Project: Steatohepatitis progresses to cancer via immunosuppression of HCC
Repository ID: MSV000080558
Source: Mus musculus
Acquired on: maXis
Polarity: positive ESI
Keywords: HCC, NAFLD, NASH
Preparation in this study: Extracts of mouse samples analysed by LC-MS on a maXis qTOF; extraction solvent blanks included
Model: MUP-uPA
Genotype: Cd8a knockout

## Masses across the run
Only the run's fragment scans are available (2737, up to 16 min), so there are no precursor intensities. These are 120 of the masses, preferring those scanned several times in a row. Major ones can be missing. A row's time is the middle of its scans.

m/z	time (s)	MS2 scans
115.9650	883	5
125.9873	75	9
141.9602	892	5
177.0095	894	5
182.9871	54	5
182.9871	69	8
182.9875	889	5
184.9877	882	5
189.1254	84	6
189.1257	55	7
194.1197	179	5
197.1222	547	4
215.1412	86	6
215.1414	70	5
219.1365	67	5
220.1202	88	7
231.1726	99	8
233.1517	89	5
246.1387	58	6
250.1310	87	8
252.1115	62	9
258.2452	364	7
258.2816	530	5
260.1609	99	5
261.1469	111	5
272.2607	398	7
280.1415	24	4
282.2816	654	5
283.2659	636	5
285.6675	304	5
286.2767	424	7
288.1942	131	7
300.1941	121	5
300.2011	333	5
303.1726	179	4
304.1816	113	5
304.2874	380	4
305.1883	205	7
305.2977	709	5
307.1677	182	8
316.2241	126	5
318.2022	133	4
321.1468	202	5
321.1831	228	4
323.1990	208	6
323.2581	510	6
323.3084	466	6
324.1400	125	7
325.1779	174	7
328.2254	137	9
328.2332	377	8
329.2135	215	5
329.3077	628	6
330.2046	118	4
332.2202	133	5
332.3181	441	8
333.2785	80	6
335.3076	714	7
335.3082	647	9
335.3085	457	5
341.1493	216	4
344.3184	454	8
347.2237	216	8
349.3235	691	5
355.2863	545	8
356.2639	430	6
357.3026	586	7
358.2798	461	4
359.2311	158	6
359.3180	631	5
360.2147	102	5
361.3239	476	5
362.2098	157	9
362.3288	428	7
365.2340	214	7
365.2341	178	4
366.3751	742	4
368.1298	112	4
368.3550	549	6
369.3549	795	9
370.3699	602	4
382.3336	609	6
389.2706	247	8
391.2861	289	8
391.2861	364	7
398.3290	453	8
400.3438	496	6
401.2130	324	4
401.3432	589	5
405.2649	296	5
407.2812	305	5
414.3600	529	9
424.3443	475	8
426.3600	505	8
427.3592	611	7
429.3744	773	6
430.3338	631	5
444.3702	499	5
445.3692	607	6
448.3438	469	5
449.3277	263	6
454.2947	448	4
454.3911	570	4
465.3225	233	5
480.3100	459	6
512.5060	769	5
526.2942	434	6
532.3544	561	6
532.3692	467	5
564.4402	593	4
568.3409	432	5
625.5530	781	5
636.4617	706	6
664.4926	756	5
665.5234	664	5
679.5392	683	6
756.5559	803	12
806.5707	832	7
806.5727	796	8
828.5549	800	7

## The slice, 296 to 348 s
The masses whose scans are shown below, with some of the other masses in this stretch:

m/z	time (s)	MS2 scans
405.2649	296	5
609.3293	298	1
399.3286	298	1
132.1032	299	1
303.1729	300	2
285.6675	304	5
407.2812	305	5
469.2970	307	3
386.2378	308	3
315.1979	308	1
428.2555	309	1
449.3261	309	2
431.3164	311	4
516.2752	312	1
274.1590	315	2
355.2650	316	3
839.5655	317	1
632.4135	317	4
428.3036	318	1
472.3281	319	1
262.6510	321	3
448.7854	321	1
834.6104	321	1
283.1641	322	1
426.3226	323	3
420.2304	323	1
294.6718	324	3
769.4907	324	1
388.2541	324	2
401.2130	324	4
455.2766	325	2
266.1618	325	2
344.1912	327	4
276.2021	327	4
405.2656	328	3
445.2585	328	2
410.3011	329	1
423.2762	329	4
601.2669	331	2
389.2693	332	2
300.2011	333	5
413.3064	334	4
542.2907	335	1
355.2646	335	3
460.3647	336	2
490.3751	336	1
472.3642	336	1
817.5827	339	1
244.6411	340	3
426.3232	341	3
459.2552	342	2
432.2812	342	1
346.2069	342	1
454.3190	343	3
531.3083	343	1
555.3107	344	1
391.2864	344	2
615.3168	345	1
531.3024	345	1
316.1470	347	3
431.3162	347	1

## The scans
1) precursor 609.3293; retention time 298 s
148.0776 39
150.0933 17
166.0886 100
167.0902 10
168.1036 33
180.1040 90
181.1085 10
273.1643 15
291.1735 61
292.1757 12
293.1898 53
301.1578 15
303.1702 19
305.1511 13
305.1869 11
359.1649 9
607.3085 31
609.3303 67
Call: C33H45N4O7+; most likely C33H44N4O7 as [M+H]+. No structure assigned.
Assigned peaks: 148.0776 C9H10NO+; 150.0933 C9H12NO+; 166.0886 C9H12NO2+; 168.1036 C9H14NO2+; 180.1040 C10H14NO2+; 609.3303 C33H45N4O7+ (precursor)

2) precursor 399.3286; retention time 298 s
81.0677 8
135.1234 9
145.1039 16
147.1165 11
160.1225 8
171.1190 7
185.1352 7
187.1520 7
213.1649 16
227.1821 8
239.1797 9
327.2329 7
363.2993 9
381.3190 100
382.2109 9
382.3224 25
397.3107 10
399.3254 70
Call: The ion is C27H43O2+. Likely class: Steroids and steroid derivatives.
Assigned peaks: 145.1039 C11H13+; 147.1165 C11H15+; 171.1190 C13H15+; 185.1352 C14H17+; 213.1649 C16H21+ loss of C11H22O2; 227.1821 C17H23+ loss of C10H20O2; 239.1797 C18H23+ loss of C9H20O2; 327.2329 C22H31O2+ loss of C5H12; 381.3190 C27H41O+ loss of H2O; 399.3254 C27H43O2+ (precursor)

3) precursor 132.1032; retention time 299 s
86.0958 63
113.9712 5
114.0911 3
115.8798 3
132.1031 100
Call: C6H14NO2+; most likely C6H13NO2 as [M+H]+. No structure assigned.
Assigned peaks: 86.0958 C5H12N+ loss of CH2O2; 114.0911 C6H12NO+ loss of H2O; 132.1031 C6H14NO2+ (precursor)
Ranked candidates for C6H13NO2 [M+H]+: 24% Isoleucine, CCC(C)C(N)C(=O)O; 76% other

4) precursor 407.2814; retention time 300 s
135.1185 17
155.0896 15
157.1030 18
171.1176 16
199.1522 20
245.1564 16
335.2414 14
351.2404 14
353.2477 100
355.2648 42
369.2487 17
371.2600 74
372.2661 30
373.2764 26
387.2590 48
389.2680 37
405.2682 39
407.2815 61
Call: The ion is C24H39O5+.
Assigned peaks: 135.1185 C10H15+; 157.1030 C12H13+; 171.1176 C13H15+; 245.1564 C16H21O2+ loss of C8H18O3; 335.2414 C24H31O+; 353.2477 C24H33O2+ loss of 3 H2O; 371.2600 C24H35O3+ loss of 2 H2O; 389.2680 C24H37O4+ loss of H2O; 407.2815 C24H39O5+ (precursor)

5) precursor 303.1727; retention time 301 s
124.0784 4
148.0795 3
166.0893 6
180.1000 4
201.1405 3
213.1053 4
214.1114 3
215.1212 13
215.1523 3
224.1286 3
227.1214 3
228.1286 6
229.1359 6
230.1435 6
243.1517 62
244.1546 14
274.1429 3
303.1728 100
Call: [M+H]+ of C17H22N2O3; a weak lead is CCC1=C(C)C(=O)NC1=Cc1[nH]c(C)c(CCC(=O)O)c1C or something close to it. Likely class: Tetrapyrroles and derivatives.
Assigned peaks: 124.0784 C7H10NO+ loss of C10H13NO2; 166.0893 C9H12NO2+ loss of C8H11NO; 201.1405 C13H17N2+ loss of C4H6O3; 213.1053 C13H13N2O+ loss of C4H10O2; 215.1212 C13H15N2O+ loss of C4H8O2; 224.1286 C12H18NO3+ loss of C5H5N; 227.1214 C14H15N2O+ loss of C3H8O2; 229.1359 C14H17N2O+ loss of C3H6O2; 243.1517 C15H19N2O+ loss of C2H4O2; 274.1429 C16H20NO3+ loss of CH3N; 303.1728 C17H23N2O3+ (precursor)
Ranked candidates for C17H22N2O3 [M+H]+: 20% CCC1=C(C)C(=O)NC1=Cc1[nH]c(C)c(CCC(=O)O)c1C; 4% CCC1=C(CC)C(=Cc2[nH]cc(CCC(=O)O)c2C)NC1=O; 3% CCC1=C(C)C(=O)NC1=Cc1cc(C)c(CCCC(=O)O)[nH]1; 73% other

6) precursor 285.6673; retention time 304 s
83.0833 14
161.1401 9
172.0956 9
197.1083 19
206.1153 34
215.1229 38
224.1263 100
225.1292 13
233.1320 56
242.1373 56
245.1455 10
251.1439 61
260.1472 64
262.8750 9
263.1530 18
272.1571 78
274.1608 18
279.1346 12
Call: Unassigned.

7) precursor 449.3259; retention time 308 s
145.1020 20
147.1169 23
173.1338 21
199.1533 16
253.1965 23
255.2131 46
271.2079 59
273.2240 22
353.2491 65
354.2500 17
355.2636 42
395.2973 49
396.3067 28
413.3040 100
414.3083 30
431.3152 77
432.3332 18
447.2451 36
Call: Ion formula probably C27H45O5+.
Assigned peaks: 145.1020 C11H13+; 147.1169 C11H15+; 173.1338 C13H17+; 255.2131 C19H27+ loss of C8H18O5; 271.2079 C19H27O+ loss of C8H18O4; 273.2240 C19H29O+ loss of C8H16O4; 353.2491 C24H33O2+; 355.2636 C24H35O2+; 395.2973 C27H39O2+ loss of 3 H2O; 413.3040 C27H41O3+ loss of 2 H2O; 431.3152 C27H43O4+ loss of H2O

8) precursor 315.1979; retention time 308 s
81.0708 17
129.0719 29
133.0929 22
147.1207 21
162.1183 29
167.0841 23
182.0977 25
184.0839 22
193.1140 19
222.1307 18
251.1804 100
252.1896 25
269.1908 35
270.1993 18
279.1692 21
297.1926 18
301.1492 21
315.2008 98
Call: C20H27O3+; most likely C20H26O3 as [M+H]+. No structure assigned. Some main peaks are unassigned, so the spectrum may be mixed.

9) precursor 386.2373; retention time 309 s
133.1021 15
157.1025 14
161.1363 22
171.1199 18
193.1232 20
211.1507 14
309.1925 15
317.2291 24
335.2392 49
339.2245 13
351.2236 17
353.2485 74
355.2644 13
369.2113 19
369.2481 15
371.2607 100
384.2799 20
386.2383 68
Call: Neutral losses: NH3 to 369.2113.

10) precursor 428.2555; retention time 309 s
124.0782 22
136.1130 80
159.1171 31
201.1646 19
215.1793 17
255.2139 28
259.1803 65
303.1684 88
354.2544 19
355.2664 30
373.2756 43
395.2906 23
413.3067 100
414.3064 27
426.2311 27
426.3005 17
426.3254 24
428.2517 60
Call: Neutral losses: C2H2O3 to 354.2544.

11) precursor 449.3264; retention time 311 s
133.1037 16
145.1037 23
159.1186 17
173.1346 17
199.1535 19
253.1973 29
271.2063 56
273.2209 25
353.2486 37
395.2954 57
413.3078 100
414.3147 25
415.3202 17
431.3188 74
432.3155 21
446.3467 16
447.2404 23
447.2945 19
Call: The ion is C27H45O5+.
Assigned peaks: 133.1037 C10H13+; 145.1037 C11H13+; 159.1186 C12H15+; 173.1346 C13H17+; 271.2063 C19H27O+ loss of C8H18O4; 273.2209 C19H29O+ loss of C8H16O4; 353.2486 C24H33O2+; 395.2954 C27H39O2+ loss of 3 H2O; 413.3078 C27H41O3+ loss of 2 H2O; 431.3188 C27H43O4+ loss of H2O
Ranked candidates: 8% CC(CCC(O)C(C)C1C(O)CC2C3C(O)CC4CC(O)CCC4(C)C3CCC21C)C(=O)O as [M+H-H2O]+; 6% CC1CCC2(OC1)OC1CC3C4CC(O)C5CC(O)CCC5(C)C4CCC3(C)C1C2(C)O as [M+H]+; 86% other

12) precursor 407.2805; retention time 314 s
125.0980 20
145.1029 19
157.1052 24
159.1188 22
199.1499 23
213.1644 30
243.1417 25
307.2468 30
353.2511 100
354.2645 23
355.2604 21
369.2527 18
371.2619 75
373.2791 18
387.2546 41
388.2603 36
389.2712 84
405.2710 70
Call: Tentatively 3-alpha-7-beta-12-keto, CC(CCC(=O)O)C1CCC2C3C(O)CC4CC(O)CCC4(C)C3CC(=O)C12C (C24H38O5, [M+H]+). Likely class: Steroids and steroid derivatives.
Assigned peaks: 125.0980 C8H13O+; 145.1029 C11H13+; 159.1188 C12H15+; 199.1499 C15H19+; 213.1644 C16H21+ loss of C8H18O5; 353.2511 C24H33O2+ loss of 3 H2O; 371.2619 C24H35O3+ loss of 2 H2O; 389.2712 C24H37O4+ loss of H2O
Ranked candidates for C24H38O5 [M+H]+: 63% 3-alpha-7-beta-12-keto, CC(CCC(=O)O)C1CCC2C3C(O)CC4CC(O)CCC4(C)C3CC(=O)C12C; 8% 3alpha,12beta-Dihydroxy-11-oxo-5beta-cholan-24-oic Acid, CC(CCC(=O)O)C1CCC2C3CCC4CC(O)CCC4(C)C3C(=O)C(O)C12C; 4% CC(CCC(=O)O)C1CCC2C3C(=O)C(O)C4CC(O)CCC4(C)C3CCC12C; 3% CC(CCC(=O)O)C1CC(=O)C2C3CCC4CC(O)CCC4(C)C3CC(O)C12C; 22% other

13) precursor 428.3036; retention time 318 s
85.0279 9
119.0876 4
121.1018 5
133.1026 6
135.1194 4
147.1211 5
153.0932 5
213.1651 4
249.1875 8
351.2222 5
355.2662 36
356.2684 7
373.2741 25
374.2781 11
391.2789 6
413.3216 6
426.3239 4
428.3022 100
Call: Ion formula probably C23H42NO6+. This scan alone may not settle the call.

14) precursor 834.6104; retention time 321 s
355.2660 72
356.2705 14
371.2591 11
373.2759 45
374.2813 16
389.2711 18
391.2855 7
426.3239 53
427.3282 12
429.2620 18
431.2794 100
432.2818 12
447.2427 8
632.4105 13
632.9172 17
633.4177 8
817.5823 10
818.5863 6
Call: The ion is C48H84NO10+.
Assigned peaks: 355.2660 C24H35O2+; 371.2591 C24H35O3+; 373.2759 C24H37O3+; 389.2711 C24H37O4+; 391.2855 C24H39O4+; 447.2427 C25H35O7+; 817.5823 C48H81O10+ loss of NH3; 818.5863 C47H80NO10+ loss of CH4

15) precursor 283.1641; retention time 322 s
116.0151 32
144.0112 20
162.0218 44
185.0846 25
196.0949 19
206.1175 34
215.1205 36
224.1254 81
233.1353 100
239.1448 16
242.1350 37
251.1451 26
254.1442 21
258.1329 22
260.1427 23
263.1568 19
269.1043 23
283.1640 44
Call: Ion formula probably C12H24N2NaO4+. This scan alone may not settle the call. Some main peaks are unassigned, so the spectrum may be mixed.

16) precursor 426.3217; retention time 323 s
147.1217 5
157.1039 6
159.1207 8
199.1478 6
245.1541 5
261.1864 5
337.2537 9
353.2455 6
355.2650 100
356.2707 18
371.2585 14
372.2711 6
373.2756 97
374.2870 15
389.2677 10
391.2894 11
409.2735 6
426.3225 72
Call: C24H40O5, [M+NH4]+: cholic acid or an isomer (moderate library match). CC(CCC(=O)O)C1CCC2C3C(O)CC4CC(O)CCC4(C)C3CC(O)C12C.
Assigned peaks: 199.1478 C15H19+; 337.2537 C24H33O+; 355.2650 C24H35O2+; 373.2756 C24H37O3+ loss of 2 H2O + NH3; 426.3225 C24H44NO5+ (precursor)

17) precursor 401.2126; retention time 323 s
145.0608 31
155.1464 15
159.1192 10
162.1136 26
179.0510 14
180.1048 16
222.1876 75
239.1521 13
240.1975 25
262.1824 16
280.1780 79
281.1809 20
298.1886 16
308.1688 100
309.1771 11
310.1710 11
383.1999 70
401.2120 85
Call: C19H33N2O5S+; most likely C19H32N2O5S as [M+H]+. No structure assigned.
Assigned peaks: 145.0608 C5H9N2O3+; 159.1192 C12H15+; 162.1136 C7H16NO3+; 222.1876 C14H24NO+ loss of C5H9NO4S; 240.1975 C14H26NO2+ loss of C5H7NO3S; 262.1824 C16H24NO2+ loss of C3H9NO3S; 280.1780 C16H26NOS+ loss of C3H7NO4; 298.1886 C16H28NO2S+ loss of C3H5NO3; 308.1688 C17H26NO2S+ loss of C2H7NO3; 309.1771 C14H29O5S+ loss of C5H4N2; 383.1999 C19H31N2O4S+ loss of H2O; 401.2120 C19H33N2O5S+ (precursor)

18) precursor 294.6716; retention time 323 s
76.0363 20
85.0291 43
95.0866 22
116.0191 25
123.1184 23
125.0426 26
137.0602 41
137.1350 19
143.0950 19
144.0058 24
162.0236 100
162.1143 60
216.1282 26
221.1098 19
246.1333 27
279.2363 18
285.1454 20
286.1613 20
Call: Not annotated.

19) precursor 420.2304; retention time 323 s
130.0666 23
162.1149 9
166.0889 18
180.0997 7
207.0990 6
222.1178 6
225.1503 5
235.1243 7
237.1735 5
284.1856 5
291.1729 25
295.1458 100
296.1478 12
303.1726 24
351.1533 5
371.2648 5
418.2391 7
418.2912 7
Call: C25H30N3O3+; most likely C25H29N3O3 as [M+H]+. No structure assigned. This scan alone may not settle the call.
Assigned peaks: 130.0666 C9H8N+; 162.1149 C7H16NO3+; 166.0889 C9H12NO2+; 225.1503 C13H21O3+ loss of C12H9N3; 235.1243 C16H15N2+ loss of C9H15NO3; 291.1729 C16H23N2O3+ loss of C9H7N; 295.1458 C18H19N2O2+ loss of C7H11NO; 303.1726 C17H23N2O3+ loss of C8H7N

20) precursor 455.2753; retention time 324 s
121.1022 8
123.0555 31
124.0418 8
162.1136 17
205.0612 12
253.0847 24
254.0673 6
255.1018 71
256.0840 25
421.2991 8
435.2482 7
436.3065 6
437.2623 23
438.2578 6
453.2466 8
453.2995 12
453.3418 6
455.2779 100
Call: Neutral losses: H2O to 437.2623. Ranked ion formulas (unconfirmed): C23H39N2O7+ 0.59. If right, neutral C23H38N2O7, [M+H]+. Under C23H39N2O7+: fragment formulas: 256.0840 C11H14NO6+, 255.1018 C11H15N2O5+, 254.0673 C11H12NO6+, 253.0847 C11H13N2O5+, 205.0612 C10H9N2O3+, 162.1136 C7H16NO3+, 124.0418 C6H6NO2+, 123.0555 C6H7N2O+, 121.1022 C9H13+.

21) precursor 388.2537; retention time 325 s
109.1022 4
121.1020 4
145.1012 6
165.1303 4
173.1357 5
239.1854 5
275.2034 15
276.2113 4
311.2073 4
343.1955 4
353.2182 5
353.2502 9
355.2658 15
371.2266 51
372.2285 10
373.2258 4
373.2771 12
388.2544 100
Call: Neutral losses: NH3 to 371.2266, H2O + NH3 to 353.2182. Ranked ion formulas (unconfirmed): C20H38NO4S+ 0.58. Under C20H38NO4S+: assigned ions: 371.2266 C20H35O4S+, 353.2182 C20H33O3S+, 343.1955 C18H31O4S+, 311.2073 C18H31O2S+, 239.1854 C15H27S+, 165.1303 C11H17O+, 145.1012 C11H13+, 121.1020 C9H13+, 109.1022 C8H13+.

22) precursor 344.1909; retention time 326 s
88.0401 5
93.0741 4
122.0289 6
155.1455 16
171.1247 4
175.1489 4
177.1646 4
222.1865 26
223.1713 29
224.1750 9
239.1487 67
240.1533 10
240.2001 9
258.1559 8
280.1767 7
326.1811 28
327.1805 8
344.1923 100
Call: C17H30NO4S+; most likely C17H29NO4S as [M+H]+. No structure assigned.
Assigned peaks: 88.0401 C3H6NO2+; 122.0289 C3H8NO2S+; 155.1455 C10H19O+ loss of C7H11NO3S; 175.1489 C13H19+ loss of C4H11NO4S; 177.1646 C13H21+ loss of C4H9NO4S; 222.1865 C14H24NO+ loss of C3H6O3S; 223.1713 C14H23O2+ loss of C3H7NO2S; 239.1487 C14H23OS+ loss of C3H7NO3; 240.2001 C14H26NO2+ loss of C3H4O2S; 258.1559 C13H24NO2S+ loss of C4H6O2; 280.1767 C16H26NOS+ loss of CH2O2 + H2O; 326.1811 C17H28NO3S+ loss of H2O; 344.1923 C17H30NO4S+ (precursor)

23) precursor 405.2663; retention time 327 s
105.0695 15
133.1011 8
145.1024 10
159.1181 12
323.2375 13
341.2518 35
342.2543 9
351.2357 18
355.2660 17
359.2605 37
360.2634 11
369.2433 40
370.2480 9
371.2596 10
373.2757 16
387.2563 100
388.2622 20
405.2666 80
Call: The ion is C24H37O5+. Likely class: Steroids and steroid derivatives.
Assigned peaks: 105.0695 C8H9+; 133.1011 C10H13+; 145.1024 C11H13+; 159.1181 C12H15+; 323.2375 C23H31O+; 341.2518 C23H33O2+ loss of CH2O2 + H2O; 351.2357 C24H31O2+ loss of 3 H2O; 359.2605 C23H35O3+ loss of CH2O2; 369.2433 C24H33O3+ loss of 2 H2O; 387.2563 C24H35O4+ loss of H2O; 405.2666 C24H37O5+ (precursor)

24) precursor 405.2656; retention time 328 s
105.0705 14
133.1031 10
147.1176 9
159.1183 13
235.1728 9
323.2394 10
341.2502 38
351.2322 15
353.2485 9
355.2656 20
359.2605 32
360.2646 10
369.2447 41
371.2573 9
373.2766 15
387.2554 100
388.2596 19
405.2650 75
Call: The ion is C24H37O5+.
Assigned peaks: 105.0705 C8H9+; 133.1031 C10H13+; 147.1176 C11H15+; 159.1183 C12H15+; 235.1728 C15H23O2+ loss of C9H14O3; 323.2394 C23H31O+; 341.2502 C23H33O2+ loss of CH2O2 + H2O; 351.2322 C24H31O2+ loss of 3 H2O; 359.2605 C23H35O3+ loss of CH2O2; 369.2447 C24H33O3+ loss of 2 H2O; 387.2554 C24H35O4+ loss of H2O; 405.2650 C24H37O5+ (precursor)

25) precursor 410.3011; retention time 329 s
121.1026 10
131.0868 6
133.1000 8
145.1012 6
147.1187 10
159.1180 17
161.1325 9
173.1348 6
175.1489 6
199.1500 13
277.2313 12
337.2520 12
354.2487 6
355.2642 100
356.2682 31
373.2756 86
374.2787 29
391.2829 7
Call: Ion formula probably C24H41O5+. The selected precursor is its M+1 isotope peak.

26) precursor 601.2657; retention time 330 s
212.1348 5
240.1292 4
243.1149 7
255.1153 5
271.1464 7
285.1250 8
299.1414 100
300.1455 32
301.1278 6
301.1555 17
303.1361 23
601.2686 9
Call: The ion is C33H37N4O7+.
Assigned peaks: 243.1149 C14H15N2O2+; 255.1153 C15H15N2O2+; 271.1464 C16H19N2O2+; 299.1414 C17H19N2O3+; 303.1361 C16H19N2O4+; 601.2686 C33H37N4O7+ (precursor)

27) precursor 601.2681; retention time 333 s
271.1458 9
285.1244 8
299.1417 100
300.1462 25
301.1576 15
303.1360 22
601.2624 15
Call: The ion is C33H37N4O7+. Likely class: Tetrapyrroles and derivatives.
Assigned peaks: 271.1458 C16H19N2O2+; 299.1417 C17H19N2O3+; 303.1360 C16H19N2O4+

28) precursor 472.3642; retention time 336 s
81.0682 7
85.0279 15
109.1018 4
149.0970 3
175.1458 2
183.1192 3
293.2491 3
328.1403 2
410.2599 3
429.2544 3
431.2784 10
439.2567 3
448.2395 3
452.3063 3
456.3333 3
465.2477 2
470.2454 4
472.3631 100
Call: [M+H]+ of CAR 19:1;O2, C26H49NO6 (rule-based lipid annotation). The places of the oxygens and of any double bond are not determined.
Assigned peaks: 85.0279 C4H5O2+; 109.1018 C8H13+; 149.0970 C10H13O+; 183.1192 C14H15+; 293.2491 C19H33O2+ loss of C7H17NO4; 456.3333 C25H46NO6+ loss of CH4; 472.3631 C26H50NO6+ (precursor)

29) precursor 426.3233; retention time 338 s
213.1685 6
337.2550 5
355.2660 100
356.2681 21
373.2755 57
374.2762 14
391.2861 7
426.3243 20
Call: [M+NH4]+, C24H40O5, CC(CCC(=O)O)C1CCC2C3C(O)CC4CC(O)CCC4(C)C3CC(O)C12C, cholic acid [level 2].
Assigned peaks: 337.2550 C24H33O+; 355.2660 C24H35O2+; 373.2755 C24H37O3+ loss of 2 H2O + NH3; 391.2861 C24H39O4+ loss of H2O + NH3

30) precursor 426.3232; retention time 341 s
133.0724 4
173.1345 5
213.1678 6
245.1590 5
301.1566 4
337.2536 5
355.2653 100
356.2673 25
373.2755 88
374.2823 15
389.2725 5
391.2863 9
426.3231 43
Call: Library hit: cholic acid; C24H40O5; [M+NH4]+; C(=O)(O)CCC(C)C1CCC2C3C(O)CC4CC(O)CCC4(C)C3CC(O)C12C.
Assigned peaks: 173.1345 C13H17+; 213.1678 C16H21+; 337.2536 C24H33O+; 355.2653 C24H35O2+; 373.2755 C24H37O3+ loss of 2 H2O + NH3; 391.2863 C24H39O4+ loss of H2O + NH3; 426.3231 C24H44NO5+ (precursor)

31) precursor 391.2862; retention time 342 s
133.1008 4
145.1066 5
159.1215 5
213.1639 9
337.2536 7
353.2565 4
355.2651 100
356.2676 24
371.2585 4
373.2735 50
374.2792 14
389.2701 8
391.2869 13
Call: Appears at about the same time as scan 29, and the two masses fit one molecule, C24H40O5, as [M+NH4]+ there and [M+H-H2O]+ here. The ion is then C24H39O4+.
Assigned peaks: 133.1008 C10H13+; 213.1639 C16H21+ loss of C8H18O4; 337.2536 C24H33O+ loss of 3 H2O; 355.2651 C24H35O2+ loss of 2 H2O; 373.2735 C24H37O3+ loss of H2O; 391.2869 C24H39O4+ (precursor)

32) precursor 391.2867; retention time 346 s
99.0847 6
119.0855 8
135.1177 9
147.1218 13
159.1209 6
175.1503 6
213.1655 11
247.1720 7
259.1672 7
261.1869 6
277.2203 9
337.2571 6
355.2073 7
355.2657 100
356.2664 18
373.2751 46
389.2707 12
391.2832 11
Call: Appears at about the same time as scan 29, and the two masses fit one molecule, C24H40O5, as [M+NH4]+ there and [M+H-H2O]+ here. That would make the ion C24H39O4+.
Assigned peaks: 119.0855 C9H11+; 135.1177 C10H15+; 175.1503 C13H19+; 213.1655 C16H21+ loss of C8H18O4; 247.1720 C16H23O2+ loss of C8H16O2; 261.1869 C17H25O2+ loss of C7H14O2; 277.2203 C18H29O2+ loss of C6H10O2; 337.2571 C24H33O+ loss of 3 H2O; 355.2657 C24H35O2+ loss of 2 H2O; 373.2751 C24H37O3+ loss of H2O; 391.2832 C24H39O4+ (precursor)

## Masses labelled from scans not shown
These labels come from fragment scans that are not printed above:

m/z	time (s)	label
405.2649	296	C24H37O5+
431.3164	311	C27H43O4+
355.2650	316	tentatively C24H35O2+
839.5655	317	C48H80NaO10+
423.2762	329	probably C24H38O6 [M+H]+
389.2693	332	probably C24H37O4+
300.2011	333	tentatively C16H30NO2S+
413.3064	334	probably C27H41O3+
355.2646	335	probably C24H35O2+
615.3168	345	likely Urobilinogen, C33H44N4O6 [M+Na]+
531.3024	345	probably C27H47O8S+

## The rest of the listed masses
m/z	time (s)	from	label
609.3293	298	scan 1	probably C33H44N4O7 [M+H]+
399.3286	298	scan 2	C27H43O2+
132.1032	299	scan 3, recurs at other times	probably C6H13NO2 [M+H]+ (perhaps background, or a peak's tail)
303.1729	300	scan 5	tentatively CCC1=C(C)C(=O)NC1=Cc1[nH]c(C)c(CCC(=O)O)c1C or an isomer, C17H22N2O3 [M+H]+
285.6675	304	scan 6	unknown
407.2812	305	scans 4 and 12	tentatively 3-alpha-7-beta-12-keto, C24H38O5 [M+H]+
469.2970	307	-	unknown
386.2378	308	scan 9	unknown
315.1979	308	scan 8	probably C20H26O3 [M+H]+ (the spectrum may be mixed)
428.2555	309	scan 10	unknown
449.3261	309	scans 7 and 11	tentatively C27H45O5+
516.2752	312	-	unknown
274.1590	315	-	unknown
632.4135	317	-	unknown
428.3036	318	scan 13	tentatively C23H42NO6+
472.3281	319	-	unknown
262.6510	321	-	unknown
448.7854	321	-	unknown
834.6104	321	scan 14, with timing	probably [2M+NH4]+ of the molecule that gives 426.3226 (tentatively cholic acid or an isomer)
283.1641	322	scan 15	tentatively C12H24N2NaO4+ (the spectrum may be mixed)
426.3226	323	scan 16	tentatively cholic acid or an isomer, C24H40O5 [M+NH4]+
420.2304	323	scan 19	probably C25H29N3O3 [M+H]+
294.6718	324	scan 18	unknown
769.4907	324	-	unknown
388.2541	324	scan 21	unknown
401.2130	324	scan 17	probably C19H32N2O5S [M+H]+
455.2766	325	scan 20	unknown
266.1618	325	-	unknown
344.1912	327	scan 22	probably C17H29NO4S [M+H]+
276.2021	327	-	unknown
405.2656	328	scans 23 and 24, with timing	probably [M+H-H2O]+ of the molecule that gives 423.2762 (C24H38O6)
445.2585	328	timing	probably [M+Na]+ of the molecule that gives 423.2762 (C24H38O6)
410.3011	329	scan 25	perhaps an isotope peak of C24H41O5+
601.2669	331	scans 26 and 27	C33H37N4O7+
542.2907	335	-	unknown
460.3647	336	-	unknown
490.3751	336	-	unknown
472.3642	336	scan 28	CAR 19:1;O2, C26H49NO6 [M+H]+
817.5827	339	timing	probably [2M+H]+ of the molecule that gives 426.3232 (putatively cholic acid)
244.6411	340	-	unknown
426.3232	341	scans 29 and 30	putatively cholic acid, C24H40O5 [M+NH4]+
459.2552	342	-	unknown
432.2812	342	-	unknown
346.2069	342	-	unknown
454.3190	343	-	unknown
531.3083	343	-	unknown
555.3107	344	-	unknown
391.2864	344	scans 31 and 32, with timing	probably [M+H-H2O]+ of the molecule that gives 426.3232 (putatively cholic acid)
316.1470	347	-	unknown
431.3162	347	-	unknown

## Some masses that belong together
- At 323 s, 2 masses probably come from one molecule, tentatively cholic acid or an isomer (C24H40O5): 426.3226 [M+NH4]+ and 834.6104 [2M+NH4]+.
- At 329 s, 3 masses probably come from one molecule, C24H38O6: 423.2762 [M+H]+, 445.2585 [M+Na]+ and 405.2656 [M+H-H2O]+.
- At 341 s, 3 masses probably come from one molecule, putatively cholic acid (C24H40O5): 426.3232 [M+NH4]+, 391.2864 [M+H-H2O]+ and 817.5827 [2M+H]+.